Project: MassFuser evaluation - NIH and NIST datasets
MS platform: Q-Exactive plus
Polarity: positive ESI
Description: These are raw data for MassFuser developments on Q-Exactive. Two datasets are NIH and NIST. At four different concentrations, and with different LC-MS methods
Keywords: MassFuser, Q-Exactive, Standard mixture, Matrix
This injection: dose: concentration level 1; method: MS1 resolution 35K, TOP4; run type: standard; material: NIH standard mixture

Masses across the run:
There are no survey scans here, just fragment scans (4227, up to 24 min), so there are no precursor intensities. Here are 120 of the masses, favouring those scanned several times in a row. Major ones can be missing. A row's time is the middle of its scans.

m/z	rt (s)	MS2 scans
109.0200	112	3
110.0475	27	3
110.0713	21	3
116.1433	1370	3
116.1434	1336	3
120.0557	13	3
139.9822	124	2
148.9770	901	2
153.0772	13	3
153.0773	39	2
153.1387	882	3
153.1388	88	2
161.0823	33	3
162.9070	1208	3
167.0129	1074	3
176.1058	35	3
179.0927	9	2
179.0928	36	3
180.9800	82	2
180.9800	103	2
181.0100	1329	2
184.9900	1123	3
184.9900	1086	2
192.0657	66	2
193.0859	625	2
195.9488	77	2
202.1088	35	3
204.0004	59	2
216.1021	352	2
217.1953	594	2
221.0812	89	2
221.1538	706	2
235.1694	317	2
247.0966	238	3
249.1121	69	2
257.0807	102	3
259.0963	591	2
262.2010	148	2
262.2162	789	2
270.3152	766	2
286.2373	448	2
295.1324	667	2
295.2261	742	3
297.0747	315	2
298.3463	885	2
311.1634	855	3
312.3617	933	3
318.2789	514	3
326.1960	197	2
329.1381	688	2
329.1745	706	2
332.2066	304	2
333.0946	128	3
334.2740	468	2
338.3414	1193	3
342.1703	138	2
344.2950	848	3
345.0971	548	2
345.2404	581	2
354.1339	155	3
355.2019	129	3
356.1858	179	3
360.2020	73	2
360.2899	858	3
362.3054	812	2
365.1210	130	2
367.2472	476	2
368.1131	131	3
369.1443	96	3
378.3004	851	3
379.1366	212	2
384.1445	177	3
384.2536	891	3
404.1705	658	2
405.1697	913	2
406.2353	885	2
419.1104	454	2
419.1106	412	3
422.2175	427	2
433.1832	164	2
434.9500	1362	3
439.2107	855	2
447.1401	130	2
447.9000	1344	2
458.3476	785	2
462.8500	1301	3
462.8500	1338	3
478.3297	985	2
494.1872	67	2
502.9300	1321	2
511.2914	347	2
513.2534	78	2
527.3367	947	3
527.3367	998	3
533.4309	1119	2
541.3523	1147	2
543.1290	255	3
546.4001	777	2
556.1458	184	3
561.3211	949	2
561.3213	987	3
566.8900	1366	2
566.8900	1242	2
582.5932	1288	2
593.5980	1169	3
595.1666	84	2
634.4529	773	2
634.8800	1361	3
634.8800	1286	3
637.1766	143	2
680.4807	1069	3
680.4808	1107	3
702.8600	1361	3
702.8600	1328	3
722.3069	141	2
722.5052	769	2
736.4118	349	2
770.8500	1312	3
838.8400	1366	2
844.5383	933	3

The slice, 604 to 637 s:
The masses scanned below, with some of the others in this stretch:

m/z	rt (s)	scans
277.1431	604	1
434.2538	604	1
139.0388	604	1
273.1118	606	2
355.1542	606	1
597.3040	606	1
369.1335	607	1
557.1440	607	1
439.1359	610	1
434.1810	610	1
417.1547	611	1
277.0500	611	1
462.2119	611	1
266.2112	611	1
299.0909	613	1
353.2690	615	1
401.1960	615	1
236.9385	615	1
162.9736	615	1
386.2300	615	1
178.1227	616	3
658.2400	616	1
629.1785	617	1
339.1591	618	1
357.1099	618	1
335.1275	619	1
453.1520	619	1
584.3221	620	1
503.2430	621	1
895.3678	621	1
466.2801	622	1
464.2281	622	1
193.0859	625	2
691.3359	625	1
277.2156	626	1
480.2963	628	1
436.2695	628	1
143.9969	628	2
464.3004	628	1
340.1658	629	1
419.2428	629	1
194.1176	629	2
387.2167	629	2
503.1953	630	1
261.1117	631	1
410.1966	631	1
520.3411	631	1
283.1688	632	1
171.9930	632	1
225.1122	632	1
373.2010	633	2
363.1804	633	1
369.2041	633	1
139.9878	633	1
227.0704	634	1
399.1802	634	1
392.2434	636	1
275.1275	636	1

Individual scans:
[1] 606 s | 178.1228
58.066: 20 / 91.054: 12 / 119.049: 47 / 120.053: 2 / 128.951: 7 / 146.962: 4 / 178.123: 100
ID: Composition C11H16NO+; not identified further.
Chance of each structure for C11H16NO [M]+:
  (3-formylphenyl)methyl-trimethylazanium, C[N+](C)(C)Cc1cccc(C=O)c1 0.34
  (2-formylphenyl)methyl-trimethylazanium, C[N+](C)(C)Cc1ccccc1C=O 0.27
  trimethyl(phenacyl)azanium, C[N+](C)(C)CC(=O)c1ccccc1 0.16
  (4-formylphenyl)methyl-trimethylazanium, C[N+](C)(C)Cc1ccc(C=O)cc1 0.04
  not listed 0.19
Annotated peaks:
  178.123 C11H16NO+ precursor
  119.049 C8H7O+ (loss of C3H9N)
  91.054 C7H7+ (loss of C4H9NO)
  58.066 C3H8N+ (loss of C8H8O)

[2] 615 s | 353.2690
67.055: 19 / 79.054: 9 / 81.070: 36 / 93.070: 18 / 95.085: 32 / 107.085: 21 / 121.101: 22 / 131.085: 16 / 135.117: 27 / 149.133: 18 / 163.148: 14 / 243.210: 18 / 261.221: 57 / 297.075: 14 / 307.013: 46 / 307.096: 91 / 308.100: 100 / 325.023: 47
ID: Composition C21H37O4+; not identified further.
Annotated peaks:
  261.221 C18H29O+ (loss of C3H8O3)
  243.210 C18H27+
  163.148 C12H19+ (loss of C9H18O4)
  149.133 C11H17+
  135.117 C10H15+
  131.085 C10H11+
  121.101 C9H13+
  107.085 C8H11+
  95.085 C7H11+
  93.070 C7H9+
  81.070 C6H9+
  79.054 C6H7+
  67.055 C5H7+

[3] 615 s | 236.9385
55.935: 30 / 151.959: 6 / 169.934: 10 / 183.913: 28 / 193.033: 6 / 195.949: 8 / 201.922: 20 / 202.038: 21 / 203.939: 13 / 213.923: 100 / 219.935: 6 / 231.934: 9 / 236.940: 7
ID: Reads as inorganic or metal-containing ion.

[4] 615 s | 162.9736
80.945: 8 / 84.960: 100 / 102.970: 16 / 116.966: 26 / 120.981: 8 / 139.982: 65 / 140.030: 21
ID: Reads as calcium adduct ion (CaC3H7O3S+).

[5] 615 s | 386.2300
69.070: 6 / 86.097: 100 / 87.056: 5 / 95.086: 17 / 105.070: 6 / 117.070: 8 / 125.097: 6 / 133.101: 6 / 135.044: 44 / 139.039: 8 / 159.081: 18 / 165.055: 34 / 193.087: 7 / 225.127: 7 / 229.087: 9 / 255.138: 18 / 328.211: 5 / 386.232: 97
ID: Ion formula probably C23H32NO4+.
Annotated peaks:
  386.232 C23H32NO4+ precursor
  255.138 C17H19O2+ (loss of C6H13NO2)
  229.087 C14H13O3+ (loss of C9H19NO)
  225.127 C16H17O+ (loss of C7H15NO3)
  193.087 C11H13O3+ (loss of C12H19NO)
  165.055 C9H9O3+
  159.081 C11H11O+
  139.039 C7H7O3+
  135.044 C8H7O2+
  133.101 C10H13+
  125.097 C8H13O+
  117.070 C9H9+
  105.070 C8H9+
  95.086 C7H11+
  86.097 C5H12N+
  69.070 C5H9+

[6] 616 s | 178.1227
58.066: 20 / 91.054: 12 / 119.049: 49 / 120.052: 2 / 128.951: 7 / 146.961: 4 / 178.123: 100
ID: Composition C11H16NO+; not identified further.
Chance of each structure for C11H16NO [M]+:
  (3-formylphenyl)methyl-trimethylazanium, C[N+](C)(C)Cc1cccc(C=O)c1 0.34
  (2-formylphenyl)methyl-trimethylazanium, C[N+](C)(C)Cc1ccccc1C=O 0.27
  trimethyl(phenacyl)azanium, C[N+](C)(C)CC(=O)c1ccccc1 0.16
  (4-formylphenyl)methyl-trimethylazanium, C[N+](C)(C)Cc1ccc(C=O)cc1 0.04
  not listed 0.19
Annotated peaks:
  178.123 C11H16NO+ precursor
  119.049 C8H7O+ (loss of C3H9N)
  91.054 C7H7+ (loss of C4H9NO)
  58.066 C3H8N+ (loss of C8H8O)

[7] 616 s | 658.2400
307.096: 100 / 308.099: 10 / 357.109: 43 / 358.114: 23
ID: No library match. Candidate ion formulas, none certain: C35H36N3O10+, score 0.13.

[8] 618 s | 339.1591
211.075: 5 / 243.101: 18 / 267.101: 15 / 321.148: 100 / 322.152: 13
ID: Composition C21H23O4+; not identified further.
Annotated peaks:
  321.148 C21H21O3+ (loss of H2O)
  267.101 C17H15O3+ (loss of C4H8O)
  243.101 C15H15O3+ (loss of C6H8O)
  211.075 C14H11O2+ (loss of C7H12O2)

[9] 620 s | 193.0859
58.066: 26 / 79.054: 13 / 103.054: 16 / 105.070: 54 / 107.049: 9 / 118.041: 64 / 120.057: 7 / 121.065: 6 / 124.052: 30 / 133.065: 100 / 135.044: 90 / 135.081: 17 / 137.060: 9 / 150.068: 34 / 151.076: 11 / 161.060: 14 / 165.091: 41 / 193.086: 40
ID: Composition C11H13O3+; not identified further.
Annotated peaks:
  193.086 C11H13O3+ precursor
  165.091 C10H13O2+ (loss of CO)
  161.060 C10H9O2+ (loss of CH4O)
  151.076 C9H11O2+ (loss of C2H2O)
  150.068 C9H10O2+•
  137.060 C8H9O2+ (loss of C3H4O)
  135.081 C9H11O+ (loss of C2H2O2)
  135.044 C8H7O2+ (loss of C3H6O)
  133.065 C9H9O+ (loss of C2H4O2)
  124.052 C7H8O2+•
  121.065 C8H9O+ (loss of C3H4O2)
  118.041 C8H6O+•
  107.049 C7H7O+ (loss of C4H6O2)
  105.070 C8H9+ (loss of C3H4O3)
  103.054 C8H7+ (loss of C3H6O3)
  79.054 C6H7+ (loss of C5H6O3)

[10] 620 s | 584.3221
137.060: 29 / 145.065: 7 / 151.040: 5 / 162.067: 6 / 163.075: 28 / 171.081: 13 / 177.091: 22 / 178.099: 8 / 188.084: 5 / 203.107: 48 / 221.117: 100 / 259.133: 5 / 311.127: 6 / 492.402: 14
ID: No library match. Candidate ion formulas, none certain: C33H46NO8+, score 0.77. If C33H46NO8+: peaks explained: 311.127 C19H19O4+, 259.133 C16H19O3+, 221.117 C13H17O3+, 203.107 C13H15O2+, 177.091 C11H13O2+, 171.081 C12H11O+, 163.075 C10H11O2+, 151.040 C8H7O3+, 145.065 C10H9O+, 137.060 C8H9O2+.

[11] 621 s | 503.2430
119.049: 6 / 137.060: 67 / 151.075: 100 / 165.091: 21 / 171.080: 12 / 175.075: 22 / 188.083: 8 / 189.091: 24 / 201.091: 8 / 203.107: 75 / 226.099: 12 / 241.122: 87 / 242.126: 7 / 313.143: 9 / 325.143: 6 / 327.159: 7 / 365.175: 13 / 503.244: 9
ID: Ion formula probably C31H35O6+.
Annotated peaks:
  503.244 C31H35O6+ precursor
  365.175 C23H25O4+ (loss of C8H10O2)
  327.159 C20H23O4+ (loss of C11H12O2)
  325.143 C20H21O4+ (loss of C11H14O2)
  313.143 C19H21O4+ (loss of C12H14O2)
  241.122 C16H17O2+
  226.099 C15H14O2+•
  203.107 C13H15O2+
  201.091 C13H13O2+
  189.091 C12H13O2+
  175.075 C11H11O2+
  171.080 C12H11O+
  165.091 C10H13O2+
  151.075 C9H11O2+
  137.060 C8H9O2+
  119.049 C8H7O+

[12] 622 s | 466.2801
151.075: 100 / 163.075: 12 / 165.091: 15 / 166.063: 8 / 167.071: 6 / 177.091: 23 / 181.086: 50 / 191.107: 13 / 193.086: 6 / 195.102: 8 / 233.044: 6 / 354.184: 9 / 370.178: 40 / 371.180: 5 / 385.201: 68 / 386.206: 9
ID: Tentatively COCC(Cc1ccc(OC)c(OC)c1)C(COC)Cc1cc(OC)c(OC)c(OC)c1 (C25H36O7, [M+NH4]+). Class: Dibenzylbutane lignans.
Chance of each structure for C25H36O7 [M+NH4]+:
  COCC(Cc1ccc(OC)c(OC)c1)C(COC)Cc1cc(OC)c(OC)c(OC)c1 0.66
  not listed 0.34
Annotated peaks:
  385.201 C23H29O5+
  370.178 C22H26O5+•
  233.044 C12H9O5+
  195.102 C11H15O3+
  193.086 C11H13O3+
  191.107 C12H15O2+
  181.086 C10H13O3+
  177.091 C11H13O2+
  167.071 C9H11O3+
  165.091 C10H13O2+
  163.075 C10H11O2+
  151.075 C9H11O2+

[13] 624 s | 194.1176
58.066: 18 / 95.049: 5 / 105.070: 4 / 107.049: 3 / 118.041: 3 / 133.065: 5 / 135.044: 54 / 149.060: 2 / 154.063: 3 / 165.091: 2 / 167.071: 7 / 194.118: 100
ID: Tentatively (4-carboxyphenyl)methyl-trimethylazanium, C[N+](C)(C)Cc1ccc(C(=O)O)cc1 (C11H16NO2, [M]+).
Chance of each structure for C11H16NO2 [M]+:
  (4-carboxyphenyl)methyl-trimethylazanium, C[N+](C)(C)Cc1ccc(C(=O)O)cc1 0.54
  (3-carboxyphenyl)methyl-trimethylazanium, C[N+](C)(C)Cc1cccc(C(=O)O)c1 0.06
  not listed 0.40
Annotated peaks:
  194.118 C11H16NO2+ precursor
  165.091 C10H13O2+ (loss of CH3N)
  149.060 C9H9O2+ (loss of C2H7N)
  135.044 C8H7O2+ (loss of C3H9N)
  133.065 C9H9O+ (loss of C2H7NO)
  107.049 C7H7O+ (loss of C4H9NO)
  105.070 C8H9+ (loss of C3H7NO2)
  95.049 C6H7O+ (loss of C5H9NO)
  58.066 C3H8N+ (loss of C8H8O2)

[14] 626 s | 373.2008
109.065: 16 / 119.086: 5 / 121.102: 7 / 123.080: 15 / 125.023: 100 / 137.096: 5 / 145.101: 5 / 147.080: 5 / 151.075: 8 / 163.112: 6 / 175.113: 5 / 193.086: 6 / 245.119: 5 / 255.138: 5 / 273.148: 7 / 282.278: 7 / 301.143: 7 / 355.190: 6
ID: Composition C22H29O5+; not identified further.
Annotated peaks:
  355.190 C22H27O4+ (loss of H2O)
  301.143 C18H21O4+ (loss of C4H8O)
  273.148 C17H21O3+ (loss of C5H8O2)
  255.138 C17H19O2+ (loss of C5H10O3)
  193.086 C11H13O3+ (loss of C11H16O2)
  175.113 C12H15O+ (loss of C10H14O4)
  163.112 C11H15O+
  151.075 C9H11O2+
  147.080 C10H11O+
  145.101 C11H13+
  137.096 C9H13O+
  125.023 C6H5O3+
  123.080 C8H11O+
  121.102 C9H13+
  119.086 C9H11+
  109.065 C7H9O+

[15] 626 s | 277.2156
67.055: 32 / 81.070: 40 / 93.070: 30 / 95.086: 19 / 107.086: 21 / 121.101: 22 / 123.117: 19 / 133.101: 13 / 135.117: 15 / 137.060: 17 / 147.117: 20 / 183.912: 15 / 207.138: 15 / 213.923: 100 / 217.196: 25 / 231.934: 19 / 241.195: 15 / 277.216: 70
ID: Composition C18H29O2+; not identified further.
Annotated peaks:
  277.216 C18H29O2+ precursor
  241.195 C18H25+ (loss of 2 H2O)
  217.196 C16H25+ (loss of C2H4O2)
  207.138 C13H19O2+ (loss of C5H10)
  147.117 C11H15+ (loss of C7H14O2)
  137.060 C8H9O2+ (loss of C10H20)
  135.117 C10H15+ (loss of C8H14O2)
  133.101 C10H13+ (loss of C8H16O2)
  123.117 C9H15+ (loss of C9H14O2)
  121.101 C9H13+ (loss of C9H16O2)
  107.086 C8H11+ (loss of C10H18O2)
  95.086 C7H11+ (loss of C11H18O2)
  93.070 C7H9+ (loss of C11H20O2)
  81.070 C6H9+ (loss of C12H20O2)
  67.055 C5H7+

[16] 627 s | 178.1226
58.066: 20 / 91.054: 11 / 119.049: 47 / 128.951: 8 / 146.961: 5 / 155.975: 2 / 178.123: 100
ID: Composition C11H16NO+; not identified further.
Chance of each structure for C11H16NO [M]+:
  (3-formylphenyl)methyl-trimethylazanium, C[N+](C)(C)Cc1cccc(C=O)c1 0.34
  (2-formylphenyl)methyl-trimethylazanium, C[N+](C)(C)Cc1ccccc1C=O 0.27
  trimethyl(phenacyl)azanium, C[N+](C)(C)CC(=O)c1ccccc1 0.16
  (4-formylphenyl)methyl-trimethylazanium, C[N+](C)(C)Cc1ccc(C=O)cc1 0.04
  not listed 0.19
Annotated peaks:
  178.123 C11H16NO+ precursor
  119.049 C8H7O+ (loss of C3H9N)
  91.054 C7H7+ (loss of C4H9NO)
  58.066 C3H8N+ (loss of C8H8O)

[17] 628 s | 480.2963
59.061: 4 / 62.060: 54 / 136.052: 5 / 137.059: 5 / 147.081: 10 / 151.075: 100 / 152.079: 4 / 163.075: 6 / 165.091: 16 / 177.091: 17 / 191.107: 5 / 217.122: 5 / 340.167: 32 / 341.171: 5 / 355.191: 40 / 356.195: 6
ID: Ion formula probably C26H42NO7+. A better scan would help confirm this.
Annotated peaks:
  217.122 C14H17O2+
  191.107 C12H15O2+
  177.091 C11H13O2+
  165.091 C10H13O2+
  163.075 C10H11O2+
  151.075 C9H11O2+
  147.081 C10H11O+
  137.059 C8H9O2+
  62.060 C2H8NO+

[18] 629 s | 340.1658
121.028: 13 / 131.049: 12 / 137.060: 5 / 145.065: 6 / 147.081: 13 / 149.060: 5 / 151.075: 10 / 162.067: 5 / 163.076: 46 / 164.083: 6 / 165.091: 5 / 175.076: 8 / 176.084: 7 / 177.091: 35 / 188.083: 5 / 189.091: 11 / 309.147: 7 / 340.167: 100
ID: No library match. Candidate ion formulas, none certain: C19H22N3O3+, score 0.90. Top candidate: [M+H]+ of C19H21N3O3. If C19H22N3O3+: assigned ions: 189.091 C12H13O2+, 177.091 C11H13O2+, 175.076 C11H11O2+, 165.091 C10H13O2+, 163.076 C10H11O2+, 151.075 C9H11O2+, 149.060 C9H9O2+, 147.081 C10H11O+, 145.065 C10H9O+, 137.060 C8H9O2+, 131.049 C9H7O+, 121.028 C7H5O2+.

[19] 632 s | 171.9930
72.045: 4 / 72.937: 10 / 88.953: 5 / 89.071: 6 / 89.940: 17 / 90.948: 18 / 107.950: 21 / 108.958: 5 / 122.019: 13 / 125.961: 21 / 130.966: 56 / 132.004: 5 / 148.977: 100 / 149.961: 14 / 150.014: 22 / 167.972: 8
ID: Reads as inorganic or metal-containing ion.

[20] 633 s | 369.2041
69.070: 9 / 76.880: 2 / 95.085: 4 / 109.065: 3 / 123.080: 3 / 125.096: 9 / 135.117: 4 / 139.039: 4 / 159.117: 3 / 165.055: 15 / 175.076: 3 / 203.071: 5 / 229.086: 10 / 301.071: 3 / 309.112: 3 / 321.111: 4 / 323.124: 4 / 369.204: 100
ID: Ion formula probably C21H30NaO4+.
Chance of each structure for C21H30O4 [M+Na]+:
  Algestone, CC(=O)C1(O)C(O)CC2C3CCC4=CC(=O)CCC4(C)C3CCC21C 0.23
  not listed 0.77
Annotated peaks:
  369.204 C21H30NaO4+ precursor
  229.086 C14H13O3+
  203.071 C12H11O3+ (loss of C9H19NaO)
  175.076 C11H11O2+ (loss of C10H19NaO2)
  165.055 C9H9O3+
  159.117 C12H15+
  139.039 C7H7O3+
  135.117 C10H15+
  125.096 C8H13O+
  123.080 C8H11O+
  109.065 C7H9O+
  95.085 C7H11+
  69.070 C5H9+

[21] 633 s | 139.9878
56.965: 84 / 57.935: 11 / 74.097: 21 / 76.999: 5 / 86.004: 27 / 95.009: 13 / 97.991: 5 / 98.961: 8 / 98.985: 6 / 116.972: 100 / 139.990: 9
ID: Reads as inorganic or metal-containing ion.

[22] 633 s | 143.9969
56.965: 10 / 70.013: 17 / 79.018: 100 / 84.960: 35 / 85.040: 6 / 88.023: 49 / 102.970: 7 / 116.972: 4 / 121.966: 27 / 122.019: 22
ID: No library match. No confident formula. Low-mass fragments fit 79.018 C5H3O+.

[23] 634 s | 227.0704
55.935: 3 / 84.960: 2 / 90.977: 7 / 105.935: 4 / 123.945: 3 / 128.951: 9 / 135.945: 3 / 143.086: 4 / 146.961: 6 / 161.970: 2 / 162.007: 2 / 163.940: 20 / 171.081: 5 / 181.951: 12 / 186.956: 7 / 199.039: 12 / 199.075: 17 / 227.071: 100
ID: Ion formula probably C14H11O3+.

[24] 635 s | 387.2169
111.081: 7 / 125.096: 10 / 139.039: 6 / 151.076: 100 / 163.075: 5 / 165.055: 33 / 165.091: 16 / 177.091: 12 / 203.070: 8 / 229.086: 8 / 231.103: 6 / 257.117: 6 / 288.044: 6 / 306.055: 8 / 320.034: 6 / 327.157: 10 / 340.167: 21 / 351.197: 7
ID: Composition C23H31O5+; not identified further.
Annotated peaks:
  351.197 C23H27O3+ (loss of 2 H2O)
  340.167 C21H24O4+•
  257.117 C16H17O3+ (loss of C7H14O2)
  231.103 C14H15O3+ (loss of C9H16O2)
  229.086 C14H13O3+ (loss of C9H18O2)
  203.070 C12H11O3+ (loss of C11H20O2)
  177.091 C11H13O2+
  165.091 C10H13O2+
  165.055 C9H9O3+
  163.075 C10H11O2+
  151.076 C9H11O2+
  139.039 C7H7O3+
  125.096 C8H13O+
  111.081 C7H11O+

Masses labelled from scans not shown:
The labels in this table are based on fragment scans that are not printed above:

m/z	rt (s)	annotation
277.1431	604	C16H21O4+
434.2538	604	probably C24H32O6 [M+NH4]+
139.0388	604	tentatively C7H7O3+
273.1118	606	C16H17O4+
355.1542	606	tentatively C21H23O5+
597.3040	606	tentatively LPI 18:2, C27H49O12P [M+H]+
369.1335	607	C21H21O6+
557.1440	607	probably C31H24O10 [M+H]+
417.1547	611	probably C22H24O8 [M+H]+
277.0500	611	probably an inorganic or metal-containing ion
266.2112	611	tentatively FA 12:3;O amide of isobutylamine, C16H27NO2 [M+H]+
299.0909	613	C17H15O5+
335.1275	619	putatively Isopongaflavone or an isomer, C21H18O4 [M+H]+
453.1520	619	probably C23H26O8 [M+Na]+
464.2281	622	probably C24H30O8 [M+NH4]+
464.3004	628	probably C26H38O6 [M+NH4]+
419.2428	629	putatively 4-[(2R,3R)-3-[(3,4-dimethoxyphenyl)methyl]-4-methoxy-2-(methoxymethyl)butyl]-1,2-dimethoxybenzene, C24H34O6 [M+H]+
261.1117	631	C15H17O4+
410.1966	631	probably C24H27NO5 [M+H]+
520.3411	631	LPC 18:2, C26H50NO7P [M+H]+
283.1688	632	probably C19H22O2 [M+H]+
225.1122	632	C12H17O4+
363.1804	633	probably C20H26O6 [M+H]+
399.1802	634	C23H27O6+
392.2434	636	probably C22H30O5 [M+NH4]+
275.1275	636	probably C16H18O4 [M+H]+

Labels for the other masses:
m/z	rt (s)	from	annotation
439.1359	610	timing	probably [M+Na]+ of the molecule that gives 417.1547 (C22H24O8)
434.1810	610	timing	probably [M+NH4]+ of the molecule that gives 417.1547 (C22H24O8)
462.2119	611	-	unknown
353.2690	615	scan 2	C21H37O4+
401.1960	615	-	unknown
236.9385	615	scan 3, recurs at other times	probably an inorganic or metal-containing ion (perhaps background, or a peak's tail)
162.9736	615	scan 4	probably a calcium adduct ion
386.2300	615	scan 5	tentatively C23H32NO4+
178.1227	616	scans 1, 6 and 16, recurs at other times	C11H16NO+ (perhaps background, or a peak's tail)
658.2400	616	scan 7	unknown
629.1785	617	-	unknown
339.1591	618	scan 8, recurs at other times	C21H23O4+ (perhaps background, or a peak's tail)
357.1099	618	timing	probably [M+Na]+ of the molecule that gives 335.1275 (putatively Isopongaflavone or an isomer)
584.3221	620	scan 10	unknown
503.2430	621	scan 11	tentatively C31H35O6+
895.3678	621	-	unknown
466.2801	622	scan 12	tentatively COCC(Cc1ccc(OC)c(OC)c1)C(COC)Cc1cc(OC)c(OC)c(OC)c1, C25H36O7 [M+NH4]+
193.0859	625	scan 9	C11H13O3+
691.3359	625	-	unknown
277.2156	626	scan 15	C18H29O2+
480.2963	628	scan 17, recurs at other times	tentatively C26H42NO7+ (perhaps background, or a peak's tail)
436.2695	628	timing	probably [M+NH4]+ of the molecule that gives 419.2428 (C24H34O6)
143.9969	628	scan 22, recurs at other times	unknown (perhaps background, or a peak's tail)
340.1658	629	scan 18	unknown
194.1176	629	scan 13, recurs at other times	tentatively (4-carboxyphenyl)methyl-trimethylazanium, C11H16NO2 [M]+, usually a lab contaminant (perhaps background, or a peak's tail)
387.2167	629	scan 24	C23H31O5+
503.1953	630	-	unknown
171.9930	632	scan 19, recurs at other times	probably an inorganic or metal-containing ion (perhaps background, or a peak's tail)
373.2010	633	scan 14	C22H29O5+
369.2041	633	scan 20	tentatively C21H30NaO4+
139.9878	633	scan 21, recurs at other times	probably an inorganic or metal-containing ion (perhaps background, or a peak's tail)
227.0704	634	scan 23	tentatively C14H11O3+

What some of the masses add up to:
- At 611 s, 3 masses probably come from one molecule, C22H24O8: 417.1547 [M+H]+, 439.1359 [M+Na]+ and 434.1810 [M+NH4]+.
- At 619 s, 2 masses probably come from one molecule, putatively Isopongaflavone or an isomer (C21H18O4): 335.1275 [M+H]+ and 357.1099 [M+Na]+.
- At 629 s, 2 masses probably come from one molecule, putatively 4-[(2R,3R)-3-[(3,4-dimethoxyphenyl)methyl]-4-methoxy-2-(methoxymethyl)butyl]-1,2-dimethoxybenzene (C24H34O6): 419.2428 [M+H]+ and 436.2695 [M+NH4]+.